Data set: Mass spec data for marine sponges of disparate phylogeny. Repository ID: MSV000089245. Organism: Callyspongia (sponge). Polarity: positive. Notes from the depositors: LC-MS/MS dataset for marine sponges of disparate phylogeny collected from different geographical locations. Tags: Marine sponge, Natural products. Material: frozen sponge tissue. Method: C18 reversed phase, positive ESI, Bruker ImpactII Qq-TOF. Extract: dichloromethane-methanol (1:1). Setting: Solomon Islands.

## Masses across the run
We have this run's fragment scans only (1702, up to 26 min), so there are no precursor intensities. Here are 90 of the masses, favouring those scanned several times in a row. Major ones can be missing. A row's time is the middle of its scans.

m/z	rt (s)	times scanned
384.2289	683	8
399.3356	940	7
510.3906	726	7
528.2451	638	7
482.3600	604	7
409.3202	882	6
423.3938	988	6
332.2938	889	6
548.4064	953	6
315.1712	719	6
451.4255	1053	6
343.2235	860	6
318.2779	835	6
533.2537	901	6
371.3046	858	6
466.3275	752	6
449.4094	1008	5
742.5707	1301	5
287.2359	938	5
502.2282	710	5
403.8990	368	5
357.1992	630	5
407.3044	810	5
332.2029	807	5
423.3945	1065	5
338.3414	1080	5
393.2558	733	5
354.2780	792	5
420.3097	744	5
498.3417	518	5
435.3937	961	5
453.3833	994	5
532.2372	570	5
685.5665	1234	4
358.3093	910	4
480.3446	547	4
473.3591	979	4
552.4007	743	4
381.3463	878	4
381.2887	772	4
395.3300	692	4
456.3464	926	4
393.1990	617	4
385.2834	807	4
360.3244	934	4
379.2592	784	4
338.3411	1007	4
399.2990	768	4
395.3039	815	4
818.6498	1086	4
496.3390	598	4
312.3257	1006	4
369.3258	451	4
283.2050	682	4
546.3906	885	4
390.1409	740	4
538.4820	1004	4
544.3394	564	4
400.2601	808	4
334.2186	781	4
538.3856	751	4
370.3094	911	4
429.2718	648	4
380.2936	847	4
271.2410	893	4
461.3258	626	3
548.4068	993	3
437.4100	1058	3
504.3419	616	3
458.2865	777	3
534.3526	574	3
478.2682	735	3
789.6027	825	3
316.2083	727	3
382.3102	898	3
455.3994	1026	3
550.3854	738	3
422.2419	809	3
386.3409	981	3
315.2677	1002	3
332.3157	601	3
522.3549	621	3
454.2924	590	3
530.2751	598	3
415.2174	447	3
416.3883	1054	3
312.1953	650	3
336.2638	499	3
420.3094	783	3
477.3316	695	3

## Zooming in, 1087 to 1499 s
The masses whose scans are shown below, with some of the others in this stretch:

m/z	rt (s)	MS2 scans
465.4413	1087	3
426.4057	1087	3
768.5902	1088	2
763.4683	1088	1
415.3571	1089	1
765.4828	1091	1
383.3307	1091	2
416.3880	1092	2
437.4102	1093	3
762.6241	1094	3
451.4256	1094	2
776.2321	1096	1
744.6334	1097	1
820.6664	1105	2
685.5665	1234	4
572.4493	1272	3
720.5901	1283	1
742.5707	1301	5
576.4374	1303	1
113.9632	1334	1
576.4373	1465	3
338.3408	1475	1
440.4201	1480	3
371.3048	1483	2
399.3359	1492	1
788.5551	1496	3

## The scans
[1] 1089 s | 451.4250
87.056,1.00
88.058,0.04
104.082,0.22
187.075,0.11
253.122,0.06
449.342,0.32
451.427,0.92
Small ions: 104.082 C3H10N3O+, 87.056 C3H7N2O+.

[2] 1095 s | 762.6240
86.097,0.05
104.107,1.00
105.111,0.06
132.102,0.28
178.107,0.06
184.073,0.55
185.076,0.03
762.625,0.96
Tentatively the lipid PC O-35:1 (C43H86NO7P, [M+H]+). What was isolated is the M+2 isotope of that ion. (p = 0.55)

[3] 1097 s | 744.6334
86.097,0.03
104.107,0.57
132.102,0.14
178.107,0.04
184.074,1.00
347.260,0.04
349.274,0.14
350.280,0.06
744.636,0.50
Formula candidates: C43H86NO8+ 0.71. The first would be C43H85NO8 as [M+H]+. Under C43H86NO8+: fragments: 349.274 C22H37O3+, 132.102 C6H14NO2+, 104.107 C5H14NO+.

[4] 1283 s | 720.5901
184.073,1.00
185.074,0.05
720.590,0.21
Lipid PC O-32:0 (C40H82NO7P, [M+H]+); chains and positions are not fixed. (p = 0.92).
Peak formulas, by exact mass:
184.073 = C5H15NO4P+
720.590 = C40H83NO7P+ precursor

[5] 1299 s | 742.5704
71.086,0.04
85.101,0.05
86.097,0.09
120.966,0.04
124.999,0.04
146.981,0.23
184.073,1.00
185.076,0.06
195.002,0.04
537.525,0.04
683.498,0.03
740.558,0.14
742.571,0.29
C42H81NO7P+; most likely C42H80NO7P as [M+H]+. No structure assigned. (p = 0.95).
Peak formulas, by exact mass:
71.086 = C5H11+
85.101 = C6H13+
86.097 = C5H12N+
124.999 = C2H6O4P+
184.073 = C5H15NO4P+
537.525 = C35H69O3+
742.571 = C42H81NO7P+ precursor

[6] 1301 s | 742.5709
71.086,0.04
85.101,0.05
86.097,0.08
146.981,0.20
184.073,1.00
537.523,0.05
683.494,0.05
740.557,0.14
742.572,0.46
C42H81NO7P+; most likely C42H80NO7P as [M+H]+. No structure assigned. (p = 0.96). Likely class: Glycerophospholipids.
Peak formulas, by exact mass:
85.101 = C6H13+
86.097 = C5H12N+
184.073 = C5H15NO4P+
537.523 = C35H69O3+
742.572 = C42H81NO7P+ precursor

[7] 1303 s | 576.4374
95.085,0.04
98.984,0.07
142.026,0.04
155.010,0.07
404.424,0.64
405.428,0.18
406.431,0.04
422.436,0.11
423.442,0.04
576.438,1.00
Formula candidates: C31H63NO6P+ 0.61. The first would be C31H62NO6P as [M+H]+. Under C31H63NO6P+: fragment formulas: 422.436 C28H56NO+, 404.424 C28H54N+, 155.010 C3H8O5P+, 142.026 C2H9NO4P+, 98.984 H4O4P+, 95.085 C7H11+.

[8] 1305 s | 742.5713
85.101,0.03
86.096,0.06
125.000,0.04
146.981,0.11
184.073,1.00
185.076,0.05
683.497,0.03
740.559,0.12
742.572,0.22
C42H81NO7P+; most likely C42H80NO7P as [M+H]+. No structure assigned. (p = 0.97). Likely class: Glycerophospholipids.
Peak formulas, by exact mass:
86.096 = C5H12N+
184.073 = C5H15NO4P+
742.572 = C42H81NO7P+ precursor

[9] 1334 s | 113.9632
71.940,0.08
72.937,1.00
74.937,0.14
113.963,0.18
Likely inorganic or metal-containing ion. (p = 0.80)

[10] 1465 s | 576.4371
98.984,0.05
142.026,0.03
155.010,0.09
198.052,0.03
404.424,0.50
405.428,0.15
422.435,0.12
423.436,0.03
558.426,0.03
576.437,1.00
Best formula C31H62NO6P as [M+H]+; not identified further.
Peak formulas, by exact mass:
98.984 = H4O4P+
142.026 = C2H9NO4P+
155.010 = C3H8O5P+
198.052 = C5H13NO5P+
404.424 = C28H54N+
422.435 = C28H56NO+
558.426 = C31H61NO5P+
576.437 = C31H63NO6P+ precursor

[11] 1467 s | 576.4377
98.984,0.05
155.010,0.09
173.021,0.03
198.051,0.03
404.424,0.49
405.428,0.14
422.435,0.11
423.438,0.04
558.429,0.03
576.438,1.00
Level 4: C31H62NO6P | [M+H]+.
Peak formulas, by exact mass:
98.984 = H4O4P+
155.010 = C3H8O5P+
173.021 = C3H10O6P+
198.051 = C5H13NO5P+
404.424 = C28H54N+
422.435 = C28H56NO+
558.429 = C31H61NO5P+
576.438 = C31H63NO6P+ precursor

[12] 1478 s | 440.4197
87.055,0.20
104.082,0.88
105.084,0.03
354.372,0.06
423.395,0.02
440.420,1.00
Formula only (level 4): C26H53N3O2, [M+H]+.
Peak formulas, by exact mass:
87.055 = C3H7N2O+
104.082 = C3H10N3O+
354.372 = C23H48NO+
440.420 = C26H54N3O2+ precursor

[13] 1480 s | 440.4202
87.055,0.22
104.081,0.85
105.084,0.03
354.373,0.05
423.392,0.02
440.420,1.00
C26H54N3O2+ fits the precursor's mass; [M+H]+ of C26H53N3O2. Structure not assigned.
Peak formulas, by exact mass:
87.055 = C3H7N2O+
104.081 = C3H10N3O+
354.373 = C23H48NO+
440.420 = C26H54N3O2+ precursor

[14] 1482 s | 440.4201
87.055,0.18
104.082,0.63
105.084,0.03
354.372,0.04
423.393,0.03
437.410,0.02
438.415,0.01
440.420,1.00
Level 4: C26H53N3O2 | [M+H]+.
Peak formulas, by exact mass:
87.055 = C3H7N2O+
104.082 = C3H10N3O+
354.372 = C23H48NO+
423.393 = C26H51N2O2+

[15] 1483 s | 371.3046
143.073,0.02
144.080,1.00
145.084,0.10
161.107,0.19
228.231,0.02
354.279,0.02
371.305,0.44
Neutral formula C24H38N2O ([M+H]+); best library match tryptamine-C14:0, SMILES c12ccccc1c(CCNC(=O)CCCCCCCCCCCCC)c[nH]2. Chain isomers are possible.
Peak formulas, by exact mass:
144.080 = C10H10N+
161.107 = C10H13N2+
228.231 = C14H30NO+
354.279 = C24H36NO+
371.305 = C24H39N2O+ precursor

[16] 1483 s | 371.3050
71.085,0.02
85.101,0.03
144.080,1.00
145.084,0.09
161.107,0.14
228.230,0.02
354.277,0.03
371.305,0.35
Putatively tryptamine-C14:0 (C24H38N2O, [M+H]+): CCCCCCCCCCCCCC(=O)NCCc1c[nH]c2ccccc12 Chain, branch and double-bond positions are not determined.
Peak formulas, by exact mass:
144.080 = C10H10N+
161.107 = C10H13N2+
228.230 = C14H30NO+
354.277 = C24H36NO+
371.305 = C24H39N2O+ precursor

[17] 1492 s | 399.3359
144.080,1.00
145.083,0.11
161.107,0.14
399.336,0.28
[M+H]+, C26H42N2O, CCCCCCCCCCCCCCCC(=O)NCCc1c[nH]c2ccccc12, N-Palmitoyltryptamine [level 2] Chain, branch and double-bond positions are not determined.
Peak formulas, by exact mass:
144.080 = C10H10N+
161.107 = C10H13N2+
399.336 = C26H43N2O+ precursor

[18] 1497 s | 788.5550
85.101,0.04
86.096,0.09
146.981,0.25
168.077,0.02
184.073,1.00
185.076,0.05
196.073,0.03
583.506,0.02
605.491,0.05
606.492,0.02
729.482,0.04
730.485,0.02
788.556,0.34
Ion formula probably C44H80NNaO7P+. This scan alone may not settle the call. (p = 0.67).
Peak formulas, by exact mass:
85.101 = C6H13+
86.096 = C5H12N+
146.981 = C2H5NaO4P+
788.556 = C44H80NNaO7P+ precursor

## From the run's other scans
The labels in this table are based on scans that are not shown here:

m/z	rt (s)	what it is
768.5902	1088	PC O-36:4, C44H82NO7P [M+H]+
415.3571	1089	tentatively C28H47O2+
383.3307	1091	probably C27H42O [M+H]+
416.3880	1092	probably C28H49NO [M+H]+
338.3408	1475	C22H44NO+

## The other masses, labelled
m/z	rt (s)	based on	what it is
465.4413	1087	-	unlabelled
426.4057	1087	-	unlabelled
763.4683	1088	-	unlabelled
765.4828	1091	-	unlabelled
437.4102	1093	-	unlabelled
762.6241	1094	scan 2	perhaps an isotope peak of C43H87NO7P+
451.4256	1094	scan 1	unlabelled
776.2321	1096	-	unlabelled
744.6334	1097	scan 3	unlabelled
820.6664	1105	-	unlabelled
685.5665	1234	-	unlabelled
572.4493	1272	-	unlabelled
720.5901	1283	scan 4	PC O-32:0, C40H82NO7P [M+H]+
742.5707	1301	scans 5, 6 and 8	probably C42H80NO7P [M+H]+
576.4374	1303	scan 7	unlabelled
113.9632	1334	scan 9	probably an inorganic or metal-containing ion
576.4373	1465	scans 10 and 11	probably C31H62NO6P [M+H]+
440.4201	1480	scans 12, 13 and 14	probably C26H53N3O2 [M+H]+
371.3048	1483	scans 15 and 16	putatively tryptamine-C14:0 or an isomer, C24H38N2O [M+H]+
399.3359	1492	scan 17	putatively N-Palmitoyltryptamine or an isomer, C26H42N2O [M+H]+
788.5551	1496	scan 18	tentatively C44H80NNaO7P+